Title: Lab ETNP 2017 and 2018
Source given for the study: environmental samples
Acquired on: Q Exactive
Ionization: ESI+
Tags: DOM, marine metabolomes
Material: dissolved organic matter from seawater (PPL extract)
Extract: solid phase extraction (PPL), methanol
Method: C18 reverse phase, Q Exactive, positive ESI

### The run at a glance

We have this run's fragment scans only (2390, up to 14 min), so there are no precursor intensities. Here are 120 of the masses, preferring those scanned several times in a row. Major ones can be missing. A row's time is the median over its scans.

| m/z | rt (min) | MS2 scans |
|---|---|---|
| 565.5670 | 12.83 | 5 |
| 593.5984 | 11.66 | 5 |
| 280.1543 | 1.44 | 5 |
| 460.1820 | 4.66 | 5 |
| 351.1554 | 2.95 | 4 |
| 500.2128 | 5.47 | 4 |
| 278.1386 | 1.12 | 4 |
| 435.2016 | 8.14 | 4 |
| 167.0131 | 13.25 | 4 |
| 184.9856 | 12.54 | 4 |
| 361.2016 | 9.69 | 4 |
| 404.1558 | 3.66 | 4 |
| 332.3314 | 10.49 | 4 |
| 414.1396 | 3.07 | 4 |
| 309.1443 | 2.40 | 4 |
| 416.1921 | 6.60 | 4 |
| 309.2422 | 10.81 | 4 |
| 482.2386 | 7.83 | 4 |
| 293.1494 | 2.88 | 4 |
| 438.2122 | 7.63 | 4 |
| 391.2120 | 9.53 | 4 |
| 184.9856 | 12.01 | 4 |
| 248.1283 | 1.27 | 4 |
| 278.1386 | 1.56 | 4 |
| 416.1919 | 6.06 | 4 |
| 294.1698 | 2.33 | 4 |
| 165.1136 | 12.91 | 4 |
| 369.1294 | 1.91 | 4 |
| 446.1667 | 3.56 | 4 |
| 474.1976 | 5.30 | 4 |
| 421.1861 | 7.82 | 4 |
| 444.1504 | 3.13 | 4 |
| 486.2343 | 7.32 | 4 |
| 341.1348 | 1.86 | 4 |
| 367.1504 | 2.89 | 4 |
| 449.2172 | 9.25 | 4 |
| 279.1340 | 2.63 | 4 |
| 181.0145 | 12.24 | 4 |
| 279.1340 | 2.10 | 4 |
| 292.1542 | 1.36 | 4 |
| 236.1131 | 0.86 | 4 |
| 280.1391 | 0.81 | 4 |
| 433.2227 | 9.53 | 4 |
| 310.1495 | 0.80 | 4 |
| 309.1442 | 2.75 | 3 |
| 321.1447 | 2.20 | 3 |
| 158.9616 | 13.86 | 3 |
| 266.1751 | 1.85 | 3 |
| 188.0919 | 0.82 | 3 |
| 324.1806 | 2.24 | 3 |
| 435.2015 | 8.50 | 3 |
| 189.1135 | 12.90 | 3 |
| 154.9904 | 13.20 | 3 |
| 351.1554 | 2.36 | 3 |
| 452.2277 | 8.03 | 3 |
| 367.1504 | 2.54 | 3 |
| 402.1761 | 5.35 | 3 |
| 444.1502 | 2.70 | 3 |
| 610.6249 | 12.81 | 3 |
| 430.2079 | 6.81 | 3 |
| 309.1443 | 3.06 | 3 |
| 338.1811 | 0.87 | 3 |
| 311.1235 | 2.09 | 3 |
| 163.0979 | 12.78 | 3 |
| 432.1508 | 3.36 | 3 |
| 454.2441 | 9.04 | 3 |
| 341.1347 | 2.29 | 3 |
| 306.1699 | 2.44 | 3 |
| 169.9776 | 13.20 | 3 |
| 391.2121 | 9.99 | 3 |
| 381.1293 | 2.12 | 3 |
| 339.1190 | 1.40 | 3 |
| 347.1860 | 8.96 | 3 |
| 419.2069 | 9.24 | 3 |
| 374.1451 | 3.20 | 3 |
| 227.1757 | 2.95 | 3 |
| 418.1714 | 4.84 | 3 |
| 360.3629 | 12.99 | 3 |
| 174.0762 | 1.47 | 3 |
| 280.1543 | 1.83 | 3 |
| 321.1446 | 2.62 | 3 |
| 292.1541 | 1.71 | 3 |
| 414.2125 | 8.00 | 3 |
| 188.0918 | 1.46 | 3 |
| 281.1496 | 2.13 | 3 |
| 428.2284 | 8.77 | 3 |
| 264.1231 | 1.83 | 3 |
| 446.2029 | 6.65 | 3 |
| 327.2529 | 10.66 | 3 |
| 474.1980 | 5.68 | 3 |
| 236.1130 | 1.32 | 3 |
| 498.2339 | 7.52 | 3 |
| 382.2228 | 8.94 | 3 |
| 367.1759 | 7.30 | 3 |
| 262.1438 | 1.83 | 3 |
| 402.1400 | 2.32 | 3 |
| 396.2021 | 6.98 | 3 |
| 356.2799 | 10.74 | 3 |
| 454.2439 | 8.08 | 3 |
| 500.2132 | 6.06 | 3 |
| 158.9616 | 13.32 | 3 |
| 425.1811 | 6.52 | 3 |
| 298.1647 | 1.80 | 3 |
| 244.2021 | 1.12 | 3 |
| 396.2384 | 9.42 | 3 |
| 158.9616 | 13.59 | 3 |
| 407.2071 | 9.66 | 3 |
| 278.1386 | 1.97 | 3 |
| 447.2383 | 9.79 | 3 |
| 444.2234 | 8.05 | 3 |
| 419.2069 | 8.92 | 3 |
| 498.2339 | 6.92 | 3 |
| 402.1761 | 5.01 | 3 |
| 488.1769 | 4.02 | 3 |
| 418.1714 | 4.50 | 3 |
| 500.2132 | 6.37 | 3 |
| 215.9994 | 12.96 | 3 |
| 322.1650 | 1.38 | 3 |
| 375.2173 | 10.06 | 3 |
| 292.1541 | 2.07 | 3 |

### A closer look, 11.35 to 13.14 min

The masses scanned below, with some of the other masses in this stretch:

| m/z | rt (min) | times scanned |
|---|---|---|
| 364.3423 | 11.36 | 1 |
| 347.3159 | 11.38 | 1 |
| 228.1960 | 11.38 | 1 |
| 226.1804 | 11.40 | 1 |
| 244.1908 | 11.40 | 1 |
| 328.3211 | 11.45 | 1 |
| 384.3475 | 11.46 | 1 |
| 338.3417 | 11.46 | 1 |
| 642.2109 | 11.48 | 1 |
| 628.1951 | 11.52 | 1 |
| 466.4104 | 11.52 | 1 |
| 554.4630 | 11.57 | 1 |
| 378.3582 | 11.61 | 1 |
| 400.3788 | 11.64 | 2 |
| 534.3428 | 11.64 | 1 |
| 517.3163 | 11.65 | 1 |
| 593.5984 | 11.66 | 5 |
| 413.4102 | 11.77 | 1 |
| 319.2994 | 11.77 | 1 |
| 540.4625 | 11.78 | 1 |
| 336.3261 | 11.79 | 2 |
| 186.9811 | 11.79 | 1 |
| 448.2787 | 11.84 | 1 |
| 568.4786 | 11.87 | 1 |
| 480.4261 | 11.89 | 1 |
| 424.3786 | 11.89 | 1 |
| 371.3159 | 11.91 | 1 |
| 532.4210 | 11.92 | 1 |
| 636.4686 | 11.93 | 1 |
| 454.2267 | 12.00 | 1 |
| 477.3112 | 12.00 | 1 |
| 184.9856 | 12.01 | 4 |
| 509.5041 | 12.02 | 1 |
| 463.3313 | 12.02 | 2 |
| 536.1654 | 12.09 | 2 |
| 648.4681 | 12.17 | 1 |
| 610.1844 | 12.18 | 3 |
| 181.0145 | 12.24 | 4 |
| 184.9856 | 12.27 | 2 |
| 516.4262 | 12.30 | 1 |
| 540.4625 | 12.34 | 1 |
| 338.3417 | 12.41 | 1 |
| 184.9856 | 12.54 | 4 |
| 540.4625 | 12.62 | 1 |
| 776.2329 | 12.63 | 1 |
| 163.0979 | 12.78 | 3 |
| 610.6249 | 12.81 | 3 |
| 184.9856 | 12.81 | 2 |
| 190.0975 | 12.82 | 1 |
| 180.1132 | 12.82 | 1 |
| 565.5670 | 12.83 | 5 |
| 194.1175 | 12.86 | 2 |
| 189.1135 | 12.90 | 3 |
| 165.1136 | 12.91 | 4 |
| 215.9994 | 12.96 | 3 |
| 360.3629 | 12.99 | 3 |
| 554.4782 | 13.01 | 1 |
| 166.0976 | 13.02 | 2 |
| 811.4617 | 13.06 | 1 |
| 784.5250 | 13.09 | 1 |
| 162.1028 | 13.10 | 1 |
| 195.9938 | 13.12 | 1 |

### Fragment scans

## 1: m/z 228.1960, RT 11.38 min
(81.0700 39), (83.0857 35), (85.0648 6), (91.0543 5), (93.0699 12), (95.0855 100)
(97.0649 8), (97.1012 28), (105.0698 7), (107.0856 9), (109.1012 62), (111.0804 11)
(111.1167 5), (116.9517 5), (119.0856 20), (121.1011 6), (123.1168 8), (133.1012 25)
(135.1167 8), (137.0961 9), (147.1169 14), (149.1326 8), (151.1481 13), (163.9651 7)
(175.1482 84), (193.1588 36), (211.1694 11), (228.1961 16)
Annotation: Composition C13H26NO2+; not identified further. Estimated probability 1.00. Class: Fatty Acyls.
Fragment ions:
81.0700: C6H9+
83.0857: C6H11+
85.0648: C5H9O+
91.0543: C7H7+
93.0699: C7H9+
95.0855: C7H11+
97.0649: C6H9O+
97.1012: C7H13+
105.0698: C8H9+
107.0856: C8H11+
109.1012: C8H13+
111.0804: C7H11O+
111.1167: C8H15+
119.0856: C9H11+
121.1011: C9H13+
123.1168: C9H15+
133.1012: C10H13+
135.1167: C10H15+
147.1169: C11H15+
149.1326: C11H17+
151.1481: C11H19+ loss of C2H7NO2
175.1482: C13H19+ loss of 2 H2O + NH3
193.1588: C13H21O+ loss of H2O + NH3
211.1694: C13H23O2+ loss of NH3
228.1961: C13H26NO2+ precursor

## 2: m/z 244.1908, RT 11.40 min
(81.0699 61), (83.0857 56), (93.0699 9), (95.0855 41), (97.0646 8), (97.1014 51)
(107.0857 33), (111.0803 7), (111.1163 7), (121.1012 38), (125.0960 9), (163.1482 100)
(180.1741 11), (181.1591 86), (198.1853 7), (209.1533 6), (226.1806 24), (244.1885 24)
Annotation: Composition C13H26NO3+; not identified further. Estimated probability 1.00.
Fragment ions:
81.0699: C6H9+
83.0857: C6H11+
93.0699: C7H9+
95.0855: C7H11+
97.0646: C6H9O+
97.1014: C7H13+
107.0857: C8H11+
111.0803: C7H11O+
111.1163: C8H15+
121.1012: C9H13+
125.0960: C8H13O+
163.1482: C12H19+
180.1741: C12H22N+ loss of CH2O2 + H2O
181.1591: C12H21O+ loss of CH5NO2
198.1853: C12H24NO+ loss of CH2O2
209.1533: C13H21O2+ loss of H2O + NH3
226.1806: C13H24NO2+ loss of H2O
244.1885: C13H26NO3+ precursor

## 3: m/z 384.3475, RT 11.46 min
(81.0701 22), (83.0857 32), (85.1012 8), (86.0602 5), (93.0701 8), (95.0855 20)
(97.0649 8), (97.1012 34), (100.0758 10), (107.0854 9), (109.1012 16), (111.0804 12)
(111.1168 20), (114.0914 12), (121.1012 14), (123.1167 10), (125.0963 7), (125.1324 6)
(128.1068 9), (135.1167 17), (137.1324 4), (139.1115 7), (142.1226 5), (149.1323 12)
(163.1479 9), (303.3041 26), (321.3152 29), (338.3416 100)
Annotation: Ion C23H46NO3+, likely [M+H]+ of C23H45NO3; structure open. Estimated probability 0.98.
Fragment ions:
81.0701: C6H9+
83.0857: C6H11+
85.1012: C6H13+
86.0602: C4H8NO+
93.0701: C7H9+
95.0855: C7H11+
97.0649: C6H9O+
97.1012: C7H13+
100.0758: C5H10NO+
107.0854: C8H11+
109.1012: C8H13+
111.0804: C7H11O+
111.1168: C8H15+
114.0914: C6H12NO+
121.1012: C9H13+
123.1167: C9H15+
125.0963: C8H13O+
125.1324: C9H17+
128.1068: C7H14NO+
135.1167: C10H15+
137.1324: C10H17+
139.1115: C9H15O+
142.1226: C8H16NO+
149.1323: C11H17+
163.1479: C12H19+
303.3041: C22H39+
321.3152: C22H41O+ loss of CH5NO2
338.3416: C22H44NO+ loss of CH2O2
Structure candidates for C23H45NO3 [M+H]+, most likely first:
23-amino-23-oxotricosanoic acid, NC(=O)CCCCCCCCCCCCCCCCCCCCCC(=O)O, p=14%
something else, p=86%

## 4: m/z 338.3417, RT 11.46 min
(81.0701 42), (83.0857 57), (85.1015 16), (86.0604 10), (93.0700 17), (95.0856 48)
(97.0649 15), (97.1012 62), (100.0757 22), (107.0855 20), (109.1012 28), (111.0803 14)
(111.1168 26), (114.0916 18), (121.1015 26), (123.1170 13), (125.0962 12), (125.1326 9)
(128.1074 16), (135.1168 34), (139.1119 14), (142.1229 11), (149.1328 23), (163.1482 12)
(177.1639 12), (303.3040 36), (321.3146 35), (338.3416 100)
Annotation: Composition C22H44NO+; not identified further. Estimated probability 1.00. Class: Fatty Acyls.
Fragment ions:
81.0701: C6H9+
83.0857: C6H11+
85.1015: C6H13+
86.0604: C4H8NO+
93.0700: C7H9+
95.0856: C7H11+
97.0649: C6H9O+
97.1012: C7H13+
100.0757: C5H10NO+
107.0855: C8H11+
109.1012: C8H13+
111.0803: C7H11O+
111.1168: C8H15+
114.0916: C6H12NO+
121.1015: C9H13+
123.1170: C9H15+
125.0962: C8H13O+
125.1326: C9H17+
128.1074: C7H14NO+
135.1168: C10H15+
139.1119: C9H15O+
142.1229: C8H16NO+
149.1328: C11H17+
163.1482: C12H19+
177.1639: C13H21+
303.3040: C22H39+ loss of H2O + NH3
321.3146: C22H41O+ loss of NH3
338.3416: C22H44NO+ precursor

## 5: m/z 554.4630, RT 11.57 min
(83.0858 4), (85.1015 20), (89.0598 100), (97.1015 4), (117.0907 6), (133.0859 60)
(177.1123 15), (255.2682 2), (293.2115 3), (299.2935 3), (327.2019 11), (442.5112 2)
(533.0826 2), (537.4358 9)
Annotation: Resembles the [M+NH4]+ spectrum of Polidocanol (CCCCCCCCCCCCOCCOCCOCCOCCOCCOCCOCCOCCOCCO, m/z 600.4681); the precursor differs by -CH2O2. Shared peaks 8, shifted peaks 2. So [M+NH4]+ of C29H60O8. The formula is firmer than the structure.
Fragment ions:
83.0858: C6H11+
85.1015: C6H13+
97.1015: C7H13+
117.0907: C6H13O2+
255.2682: C17H35O+
327.2019: C14H31O8+
537.4358: C29H61O8+ loss of NH3

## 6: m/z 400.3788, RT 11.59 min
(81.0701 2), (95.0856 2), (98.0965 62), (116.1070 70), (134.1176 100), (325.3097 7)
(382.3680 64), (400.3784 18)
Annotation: Ion C24H50NO3+, likely [M+H]+ of C24H49NO3; structure open. Estimated probability 0.99. Class: Fatty Acyls.
Fragment ions:
98.0965: C6H12N+
116.1070: C6H14NO+
134.1176: C6H16NO2+
325.3097: C21H41O2+ loss of C3H9NO
382.3680: C24H48NO2+ loss of H2O
400.3784: C24H50NO3+ precursor
Structure candidates for C24H49NO3 [M+H]+, most likely first:
N,N-bis(2-hydroxypropyl)octadecanamide, CCCCCCCCCCCCCCCCCC(=O)N(CC(C)O)CC(C)O, p=23%
something else, p=77%

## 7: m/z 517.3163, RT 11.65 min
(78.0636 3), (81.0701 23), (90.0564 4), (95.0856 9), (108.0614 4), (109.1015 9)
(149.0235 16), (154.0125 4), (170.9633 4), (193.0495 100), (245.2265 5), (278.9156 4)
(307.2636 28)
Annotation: Ion C30H45O7+, likely [M+H]+ of C30H44O7; structure open. Estimated probability 0.82.
Fragment ions:
81.0701: C6H9+
95.0856: C7H11+
109.1015: C8H13+
149.0235: C8H5O3+
193.0495: C10H9O4+
245.2265: C18H29+
307.2636: C20H35O2+

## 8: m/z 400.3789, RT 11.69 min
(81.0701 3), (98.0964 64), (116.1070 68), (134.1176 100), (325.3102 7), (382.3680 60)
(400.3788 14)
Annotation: Ion C24H50NO3+, likely [M+H]+ of C24H49NO3; structure open. Estimated probability 0.99. Class: Fatty Acyls.
Fragment ions:
98.0964: C6H12N+
116.1070: C6H14NO+
134.1176: C6H16NO2+
325.3102: C21H41O2+ loss of C3H9NO
382.3680: C24H48NO2+ loss of H2O
400.3788: C24H50NO3+ precursor
Structure candidates for C24H49NO3 [M+H]+, most likely first:
N,N-bis(2-hydroxypropyl)octadecanamide, CCCCCCCCCCCCCCCCCC(=O)N(CC(C)O)CC(C)O, p=23%
something else, p=77%

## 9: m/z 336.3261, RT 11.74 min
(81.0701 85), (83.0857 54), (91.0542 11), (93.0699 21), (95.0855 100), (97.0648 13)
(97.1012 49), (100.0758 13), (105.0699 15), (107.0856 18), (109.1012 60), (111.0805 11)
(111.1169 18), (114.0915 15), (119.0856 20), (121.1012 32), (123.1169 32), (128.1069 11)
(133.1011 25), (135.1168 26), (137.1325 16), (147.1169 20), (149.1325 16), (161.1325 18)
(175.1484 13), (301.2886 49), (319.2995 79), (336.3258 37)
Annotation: Composition C22H42NO+; not identified further. Estimated probability 0.99.
Fragment ions:
81.0701: C6H9+
83.0857: C6H11+
91.0542: C7H7+
93.0699: C7H9+
95.0855: C7H11+
97.0648: C6H9O+
97.1012: C7H13+
100.0758: C5H10NO+
105.0699: C8H9+
107.0856: C8H11+
109.1012: C8H13+
111.0805: C7H11O+
111.1169: C8H15+
114.0915: C6H12NO+
119.0856: C9H11+
121.1012: C9H13+
123.1169: C9H15+
128.1069: C7H14NO+
133.1011: C10H13+
135.1168: C10H15+
137.1325: C10H17+
147.1169: C11H15+
149.1325: C11H17+
161.1325: C12H17+
175.1484: C13H19+
301.2886: C22H37+ loss of H2O + NH3
319.2995: C22H39O+ loss of NH3
336.3258: C22H42NO+ precursor

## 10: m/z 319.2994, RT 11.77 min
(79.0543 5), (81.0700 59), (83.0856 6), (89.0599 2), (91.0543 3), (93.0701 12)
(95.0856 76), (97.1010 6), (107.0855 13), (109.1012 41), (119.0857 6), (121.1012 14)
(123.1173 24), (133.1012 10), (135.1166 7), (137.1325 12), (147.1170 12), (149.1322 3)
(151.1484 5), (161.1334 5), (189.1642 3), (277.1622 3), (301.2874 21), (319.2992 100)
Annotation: Composition C22H39O+; not identified further. Estimated probability 1.00. Class: Fatty Acyls.
Fragment ions:
79.0543: C6H7+
81.0700: C6H9+
83.0856: C6H11+
91.0543: C7H7+
93.0701: C7H9+
95.0856: C7H11+
97.1010: C7H13+
107.0855: C8H11+
109.1012: C8H13+
119.0857: C9H11+
121.1012: C9H13+
123.1173: C9H15+
133.1012: C10H13+
135.1166: C10H15+
137.1325: C10H17+
147.1170: C11H15+
151.1484: C11H19+
161.1334: C12H17+
319.2992: C22H39O+ precursor

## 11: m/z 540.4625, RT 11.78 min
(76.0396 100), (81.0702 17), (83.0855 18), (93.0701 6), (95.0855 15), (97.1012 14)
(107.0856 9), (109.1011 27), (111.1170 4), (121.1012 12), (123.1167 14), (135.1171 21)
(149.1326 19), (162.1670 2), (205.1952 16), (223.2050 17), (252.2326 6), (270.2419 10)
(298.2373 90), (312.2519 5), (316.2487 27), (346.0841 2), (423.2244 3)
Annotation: Composition C32H62NO5+; not identified further. Estimated probability 1.00. Class: Carboxylic acids and derivatives.
Fragment ions:
76.0396: C2H6NO2+
81.0702: C6H9+
83.0855: C6H11+
93.0701: C7H9+
95.0855: C7H11+
97.1012: C7H13+
107.0856: C8H11+
109.1011: C8H13+
121.1012: C9H13+
123.1167: C9H15+
135.1171: C10H15+
149.1326: C11H17+
205.1952: C15H25+
223.2050: C15H27O+
252.2326: C16H30NO+
270.2419: C16H32NO2+
298.2373: C17H32NO3+
316.2487: C17H34NO4+

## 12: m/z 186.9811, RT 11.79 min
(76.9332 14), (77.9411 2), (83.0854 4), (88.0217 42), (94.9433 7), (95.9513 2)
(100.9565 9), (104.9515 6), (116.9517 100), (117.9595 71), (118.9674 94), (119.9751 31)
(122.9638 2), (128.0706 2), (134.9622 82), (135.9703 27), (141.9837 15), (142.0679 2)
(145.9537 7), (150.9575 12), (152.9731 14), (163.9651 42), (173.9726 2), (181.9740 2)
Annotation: Reads as inorganic or metal-containing ion. Estimated probability 0.80.

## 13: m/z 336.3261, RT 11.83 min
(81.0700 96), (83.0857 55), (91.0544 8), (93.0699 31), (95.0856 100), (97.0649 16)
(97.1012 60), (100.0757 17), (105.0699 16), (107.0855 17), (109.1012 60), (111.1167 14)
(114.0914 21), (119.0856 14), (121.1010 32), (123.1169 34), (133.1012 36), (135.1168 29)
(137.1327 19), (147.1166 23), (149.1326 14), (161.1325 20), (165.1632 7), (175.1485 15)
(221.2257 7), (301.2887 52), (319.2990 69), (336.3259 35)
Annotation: Composition C22H42NO+; not identified further. Estimated probability 0.99.
Fragment ions:
81.0700: C6H9+
83.0857: C6H11+
91.0544: C7H7+
93.0699: C7H9+
95.0856: C7H11+
97.0649: C6H9O+
97.1012: C7H13+
100.0757: C5H10NO+
105.0699: C8H9+
107.0855: C8H11+
109.1012: C8H13+
111.1167: C8H15+
114.0914: C6H12NO+
119.0856: C9H11+
121.1010: C9H13+
123.1169: C9H15+
133.1012: C10H13+
135.1168: C10H15+
137.1327: C10H17+
147.1166: C11H15+
149.1326: C11H17+
161.1325: C12H17+
165.1632: C12H21+
175.1485: C13H19+
221.2257: C16H29+
301.2887: C22H37+ loss of H2O + NH3
319.2990: C22H39O+ loss of NH3
336.3259: C22H42NO+ precursor

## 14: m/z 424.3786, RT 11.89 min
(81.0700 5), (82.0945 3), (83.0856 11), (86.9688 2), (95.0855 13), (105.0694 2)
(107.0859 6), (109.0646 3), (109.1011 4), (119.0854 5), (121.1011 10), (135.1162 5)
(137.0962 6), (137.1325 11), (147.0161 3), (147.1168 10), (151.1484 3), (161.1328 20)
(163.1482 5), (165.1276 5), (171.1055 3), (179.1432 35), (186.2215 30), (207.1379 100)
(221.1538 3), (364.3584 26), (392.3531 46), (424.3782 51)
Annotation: Ion C26H50NO3+, likely [M+H]+ of C26H49NO3; structure open. Estimated probability 0.98.
Fragment ions:
81.0700: C6H9+
83.0856: C6H11+
95.0855: C7H11+
107.0859: C8H11+
109.1011: C8H13+
119.0854: C9H11+
121.1011: C9H13+
135.1162: C10H15+
137.0962: C9H13O+
137.1325: C10H17+
147.1168: C11H15+
161.1328: C12H17+
163.1482: C12H19+
165.1276: C11H17O+
179.1432: C12H19O+
186.2215: C12H28N+
207.1379: C13H19O2+
364.3584: C24H46NO+ loss of C2H4O2
392.3531: C25H46NO2+ loss of CH4O
424.3782: C26H50NO3+ precursor

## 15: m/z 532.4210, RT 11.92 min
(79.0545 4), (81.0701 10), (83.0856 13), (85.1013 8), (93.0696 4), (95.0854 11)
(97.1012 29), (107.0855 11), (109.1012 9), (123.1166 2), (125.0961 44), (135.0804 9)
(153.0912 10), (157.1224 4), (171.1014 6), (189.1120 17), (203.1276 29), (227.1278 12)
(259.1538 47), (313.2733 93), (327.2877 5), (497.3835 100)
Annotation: Ion C29H58NO7+, likely [M+NH4]+ of C29H54O7; structure open. Estimated probability 1.00. Class: Glycerolipids.
Fragment ions:
81.0701: C6H9+
83.0856: C6H11+
85.1013: C6H13+
95.0854: C7H11+
97.1012: C7H13+
107.0855: C8H11+
109.1012: C8H13+
125.0961: C8H13O+
135.0804: C9H11O+
153.0912: C9H13O2+
171.1014: C9H15O3+
189.1120: C9H17O4+
203.1276: C10H19O4+
227.1278: C12H19O4+
259.1538: C13H23O5+
313.2733: C19H37O3+
497.3835: C29H53O6+ loss of H2O + NH3
Structure candidates for C29H54O7 [M+NH4]+, most likely first:
CCCCCCCCCCCCCCCC(=O)OCC(CO)OC(=O)CCCCCCCC(=O)OC (in silico), p=5%
CCCCCCCCCCCCCCCC(=O)OC(CO)COC(=O)CCCCCCCC(=O)OC (in silico), p=5%
something else, p=90%

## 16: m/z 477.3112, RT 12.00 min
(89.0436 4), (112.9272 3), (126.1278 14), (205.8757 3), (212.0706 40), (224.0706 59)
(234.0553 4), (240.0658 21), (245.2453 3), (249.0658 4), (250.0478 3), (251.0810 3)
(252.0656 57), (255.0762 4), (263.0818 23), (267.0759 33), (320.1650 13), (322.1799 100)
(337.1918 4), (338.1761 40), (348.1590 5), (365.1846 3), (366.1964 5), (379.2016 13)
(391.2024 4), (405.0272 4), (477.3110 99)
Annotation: Formula candidates: C30H41N2O3+, score 0.51. The first would be C30H40N2O3 as [M+H]+. Under C30H41N2O3+: peaks explained: 379.2016 C23H27N2O3+, 348.1590 C22H22NO3+, 338.1761 C21H24NO3+, 322.1799 C21H24NO2+, 320.1650 C21H22NO2+, 267.0759 C15H11N2O3+, 263.0818 C16H11N2O2+, 252.0656 C15H10NO3+, 240.0658 C14H10NO3+, 234.0553 C15H8NO2+, 224.0706 C14H10NO2+, 212.0706 C13H10NO2+, 126.1278 C8H16N+. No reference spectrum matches.

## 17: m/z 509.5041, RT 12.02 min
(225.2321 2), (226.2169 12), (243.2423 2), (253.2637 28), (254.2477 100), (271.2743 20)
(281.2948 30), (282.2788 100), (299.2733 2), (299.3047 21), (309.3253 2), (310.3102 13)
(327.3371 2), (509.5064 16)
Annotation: Ion C32H65N2O2+, likely [M+H]+ of C32H64N2O2; structure open. Estimated probability 0.94. Class: Fatty Acyls.
Fragment ions:
226.2169: C14H28NO+
253.2637: C16H33N2+
254.2477: C16H32NO+
271.2743: C16H35N2O+
281.2948: C18H37N2+
282.2788: C18H36NO+
299.3047: C18H39N2O+
310.3102: C20H40NO+
509.5064: C32H65N2O2+ precursor
Structure candidates for C32H64N2O2 [M+H]+, most likely first:
N-[2-(tetradecanoylamino)ethyl]hexadecanamide, CCCCCCCCCCCCCCCC(=O)NCCNC(=O)CCCCCCCCCCCCC, p=50%
something else, p=50%

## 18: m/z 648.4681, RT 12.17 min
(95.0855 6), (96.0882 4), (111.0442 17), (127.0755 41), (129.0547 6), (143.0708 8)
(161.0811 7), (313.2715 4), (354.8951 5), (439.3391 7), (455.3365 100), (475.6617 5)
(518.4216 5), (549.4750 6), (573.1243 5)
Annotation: Formula candidates: C34H66NO10+, score 0.75. Under C34H66NO10+: assigned product ions: 549.4750 C31H65O7+, 518.4216 C32H56NO4+, 455.3365 C26H47O6+, 161.0811 C7H13O4+, 143.0708 C7H11O3+, 129.0547 C6H9O3+, 127.0755 C7H11O2+, 111.0442 C6H7O2+, 95.0855 C7H11+. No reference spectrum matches.

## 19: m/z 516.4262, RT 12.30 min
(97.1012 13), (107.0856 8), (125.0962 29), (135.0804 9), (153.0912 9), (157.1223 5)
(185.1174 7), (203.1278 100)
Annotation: Composition C29H58NO6+; not identified further. Estimated probability 1.00. Class: Fatty Acyls.
Fragment ions:
97.1012: C7H13+
107.0856: C8H11+
125.0962: C8H13O+
135.0804: C9H11O+
153.0912: C9H13O2+
157.1223: C9H17O2+
185.1174: C10H17O3+
203.1278: C10H19O4+

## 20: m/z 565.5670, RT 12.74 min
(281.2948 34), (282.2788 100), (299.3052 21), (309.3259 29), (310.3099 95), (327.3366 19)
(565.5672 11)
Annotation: Composition C36H73N2O2+; not identified further. Estimated probability 1.00. Class: Fatty Acyls.
Fragment ions:
281.2948: C18H37N2+
282.2788: C18H36NO+
299.3052: C18H39N2O+
309.3259: C20H41N2+
310.3099: C20H40NO+
327.3366: C20H43N2O+
565.5672: C36H73N2O2+ precursor

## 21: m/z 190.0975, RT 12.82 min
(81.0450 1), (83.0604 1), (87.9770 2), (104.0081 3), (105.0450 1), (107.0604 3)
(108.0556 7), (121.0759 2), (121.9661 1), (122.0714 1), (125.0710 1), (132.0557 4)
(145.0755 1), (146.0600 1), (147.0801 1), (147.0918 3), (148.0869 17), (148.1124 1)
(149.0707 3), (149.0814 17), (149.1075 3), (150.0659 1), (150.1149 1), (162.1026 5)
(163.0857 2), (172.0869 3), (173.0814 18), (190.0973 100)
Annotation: Ion C10H12N3O+, likely [M+H]+ of C10H11N3O; structure open. Estimated probability 0.76.
Fragment ions:
83.0604: C4H7N2+
107.0604: C6H7N2+ loss of C4H5NO
108.0556: C5H6N3+ loss of C5H6O
121.0759: C7H9N2+ loss of C3H3NO
122.0714: C6H8N3+ loss of C4H4O
132.0557: C7H6N3+ loss of C3H6O
147.0918: C9H11N2+ loss of HNCO
148.0869: C8H10N3+ loss of C2H2O
149.0707: C8H9N2O+ loss of C2H3N
162.1026: C9H12N3+ loss of CO
163.0857: C9H11N2O+ loss of HCN
172.0869: C10H10N3+ loss of H2O
190.0973: C10H12N3O+ precursor
Structure candidates for C10H11N3O [M+H]+, most likely first:
Cc1cc(C)n2c(=O)cc(C)nc2n1 (in silico), p=10%
something else, p=90%

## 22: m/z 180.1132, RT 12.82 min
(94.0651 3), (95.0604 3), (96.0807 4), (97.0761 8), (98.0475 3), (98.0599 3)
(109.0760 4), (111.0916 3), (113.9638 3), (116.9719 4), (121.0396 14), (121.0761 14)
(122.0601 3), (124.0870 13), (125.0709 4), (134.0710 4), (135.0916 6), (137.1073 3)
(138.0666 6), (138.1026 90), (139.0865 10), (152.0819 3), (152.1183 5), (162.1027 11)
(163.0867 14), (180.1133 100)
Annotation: Ion C9H14N3O+, likely [M+H]+ of C9H13N3O; structure open. Estimated probability 0.81.
Fragment ions:
96.0807: C6H10N+ loss of C3H4N2O
97.0761: C5H9N2+ loss of C4H5NO
121.0396: C6H5N2O+ loss of C3H9N
121.0761: C7H9N2+ loss of C2H5NO
124.0870: C6H10N3+ loss of C3H4O
125.0709: C6H9N2O+ loss of C3H5N
134.0710: C7H8N3+ loss of C2H6O
135.0916: C8H11N2+ loss of CH3NO
138.0666: C6H8N3O+ loss of C3H6
138.1026: C7H12N3+ loss of C2H2O
139.0865: C7H11N2O+ loss of C2H3N
152.1183: C8H14N3+ loss of CO
162.1027: C9H12N3+ loss of H2O
163.0867: C9H11N2O+ loss of NH3
180.1133: C9H14N3O+ precursor

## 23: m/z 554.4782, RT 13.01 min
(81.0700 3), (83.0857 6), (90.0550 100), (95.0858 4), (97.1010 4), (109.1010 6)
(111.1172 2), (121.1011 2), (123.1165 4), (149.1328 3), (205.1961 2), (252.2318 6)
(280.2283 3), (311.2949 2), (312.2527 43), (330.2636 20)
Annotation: Composition C33H64NO5+; not identified further. Estimated probability 1.00. Class: Carboxylic acids and derivatives.
Fragment ions:
83.0857: C6H11+
90.0550: C3H8NO2+
109.1010: C8H13+
252.2318: C16H30NO+
312.2527: C18H34NO3+
330.2636: C18H36NO4+

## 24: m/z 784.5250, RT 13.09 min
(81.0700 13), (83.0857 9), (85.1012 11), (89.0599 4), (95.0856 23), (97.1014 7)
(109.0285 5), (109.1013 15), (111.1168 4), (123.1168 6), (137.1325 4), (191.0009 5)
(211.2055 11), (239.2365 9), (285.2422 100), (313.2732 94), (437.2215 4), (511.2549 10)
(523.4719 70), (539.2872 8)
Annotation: SQDG 14:0_16:0, C39H74O12S, [M+NH4]+; sulfoquinovosyldiacylglycerol by its class-specific fragments.
Fragment ions:
81.0700: C6H9+
83.0857: C6H11+
85.1012: C6H13+
95.0856: C7H11+
97.1014: C7H13+
109.0285: C6H5O2+
109.1013: C8H13+
111.1168: C8H15+
123.1168: C9H15+
191.0009: C6H7O5S+
211.2055: C14H27O+
239.2365: C16H31O+
285.2422: C17H33O3+
313.2732: C19H37O3+
523.4719: C33H63O4+
539.2872: C25H47O10S+

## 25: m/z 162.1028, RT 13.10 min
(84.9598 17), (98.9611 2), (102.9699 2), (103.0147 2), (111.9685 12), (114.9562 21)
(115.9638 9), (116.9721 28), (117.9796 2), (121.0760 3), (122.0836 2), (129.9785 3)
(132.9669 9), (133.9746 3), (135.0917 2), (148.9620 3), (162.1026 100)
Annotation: Composition C9H12N3+; not identified further. Another ion of the same compound would help confirm this.

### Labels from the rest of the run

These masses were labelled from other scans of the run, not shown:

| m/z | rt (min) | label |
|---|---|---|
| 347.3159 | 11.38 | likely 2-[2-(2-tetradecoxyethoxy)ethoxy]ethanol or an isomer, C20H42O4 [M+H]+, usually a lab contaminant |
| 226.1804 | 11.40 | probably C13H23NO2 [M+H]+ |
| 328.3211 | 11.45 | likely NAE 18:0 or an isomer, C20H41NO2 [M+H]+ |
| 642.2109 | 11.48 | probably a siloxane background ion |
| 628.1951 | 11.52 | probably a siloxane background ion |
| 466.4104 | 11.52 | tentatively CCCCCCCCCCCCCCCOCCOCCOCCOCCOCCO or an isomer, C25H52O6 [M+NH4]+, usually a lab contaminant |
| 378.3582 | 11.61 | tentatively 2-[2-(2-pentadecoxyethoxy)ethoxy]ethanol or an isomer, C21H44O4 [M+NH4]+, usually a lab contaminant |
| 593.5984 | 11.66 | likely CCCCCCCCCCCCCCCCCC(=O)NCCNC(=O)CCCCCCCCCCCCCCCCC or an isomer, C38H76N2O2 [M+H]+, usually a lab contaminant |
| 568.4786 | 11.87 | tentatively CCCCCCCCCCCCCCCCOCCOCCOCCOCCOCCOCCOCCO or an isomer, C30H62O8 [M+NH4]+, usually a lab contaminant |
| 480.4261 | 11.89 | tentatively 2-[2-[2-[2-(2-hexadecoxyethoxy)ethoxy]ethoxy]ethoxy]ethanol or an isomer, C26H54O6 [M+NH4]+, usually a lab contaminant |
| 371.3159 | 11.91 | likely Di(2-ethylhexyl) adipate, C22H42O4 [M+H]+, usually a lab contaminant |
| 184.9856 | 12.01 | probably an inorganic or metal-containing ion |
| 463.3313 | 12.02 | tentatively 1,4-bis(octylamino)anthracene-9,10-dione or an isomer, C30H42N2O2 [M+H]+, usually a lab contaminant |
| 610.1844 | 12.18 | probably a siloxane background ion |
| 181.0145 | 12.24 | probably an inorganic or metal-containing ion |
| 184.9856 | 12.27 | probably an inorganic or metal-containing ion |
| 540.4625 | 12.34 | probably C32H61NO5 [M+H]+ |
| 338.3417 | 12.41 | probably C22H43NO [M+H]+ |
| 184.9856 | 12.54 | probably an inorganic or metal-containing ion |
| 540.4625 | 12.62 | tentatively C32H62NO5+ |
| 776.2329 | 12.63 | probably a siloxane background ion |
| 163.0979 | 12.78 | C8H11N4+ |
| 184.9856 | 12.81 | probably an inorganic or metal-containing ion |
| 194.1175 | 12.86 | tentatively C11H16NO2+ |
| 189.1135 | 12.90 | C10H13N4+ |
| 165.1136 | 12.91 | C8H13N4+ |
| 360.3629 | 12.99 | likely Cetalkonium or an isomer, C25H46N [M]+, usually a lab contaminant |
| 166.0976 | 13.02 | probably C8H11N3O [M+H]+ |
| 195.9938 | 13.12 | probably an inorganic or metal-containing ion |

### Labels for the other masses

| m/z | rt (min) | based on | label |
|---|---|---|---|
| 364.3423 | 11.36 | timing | probably [M+NH4]+ of the molecule that gives 347.3159 (likely 2-[2-(2-tetradecoxyethoxy)ethoxy]ethanol or an isomer), usually a lab contaminant |
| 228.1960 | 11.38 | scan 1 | C13H26NO2+ |
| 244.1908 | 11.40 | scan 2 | C13H26NO3+ |
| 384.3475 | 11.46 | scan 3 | probably C23H45NO3 [M+H]+ |
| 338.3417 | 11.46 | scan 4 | C22H44NO+ |
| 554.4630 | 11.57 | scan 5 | probably C29H60O8 [M+NH4]+, in a PEG-type series, so probably a contaminant |
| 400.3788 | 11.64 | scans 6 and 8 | probably C24H49NO3 [M+H]+ |
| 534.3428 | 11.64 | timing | probably [M+NH4]+ of the molecule that gives 517.3163 (C30H44O7) |
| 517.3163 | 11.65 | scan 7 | probably C30H44O7 [M+H]+ |
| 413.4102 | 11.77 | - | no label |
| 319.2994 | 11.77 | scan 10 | C22H39O+ |
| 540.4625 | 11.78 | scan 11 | C32H62NO5+ |
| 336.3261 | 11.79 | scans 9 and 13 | C22H42NO+ |
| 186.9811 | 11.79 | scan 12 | probably an inorganic or metal-containing ion |
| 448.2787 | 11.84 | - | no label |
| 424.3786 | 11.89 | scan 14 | probably C26H49NO3 [M+H]+ |
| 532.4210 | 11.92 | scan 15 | probably C29H54O7 [M+NH4]+ |
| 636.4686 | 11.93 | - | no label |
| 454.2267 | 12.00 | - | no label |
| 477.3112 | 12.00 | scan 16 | no label |
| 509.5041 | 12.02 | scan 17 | probably C32H64N2O2 [M+H]+ |
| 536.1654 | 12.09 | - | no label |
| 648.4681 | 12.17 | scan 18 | no label |
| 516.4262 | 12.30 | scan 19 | C29H58NO6+ |
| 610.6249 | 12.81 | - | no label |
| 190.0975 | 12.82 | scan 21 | probably C10H11N3O [M+H]+ |
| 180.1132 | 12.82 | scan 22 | probably C9H13N3O [M+H]+ |
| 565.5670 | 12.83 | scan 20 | C36H73N2O2+ |
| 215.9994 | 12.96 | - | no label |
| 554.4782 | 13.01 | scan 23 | C33H64NO5+ |
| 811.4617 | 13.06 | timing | probably [M+2Na-H]+ of the molecule that gives 784.5250 (SQDG 14:0_16:0) |
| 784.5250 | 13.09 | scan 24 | SQDG 14:0_16:0, C39H74O12S [M+NH4]+ |
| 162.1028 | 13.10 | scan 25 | probably C9H12N3+ |

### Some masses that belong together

- At 11.38 min, 2 masses probably come from one molecule, likely 2-[2-(2-tetradecoxyethoxy)ethoxy]ethanol or an isomer (C20H42O4), usually a lab contaminant: 347.3159 [M+H]+ and 364.3423 [M+NH4]+.
- At 11.65 min, 2 masses probably come from one molecule, C30H44O7: 517.3163 [M+H]+ and 534.3428 [M+NH4]+.
- At 13.09 min, 2 masses probably come from one molecule, SQDG 14:0_16:0 (C39H74O12S): 784.5250 [M+NH4]+ and 811.4617 [M+2Na-H]+.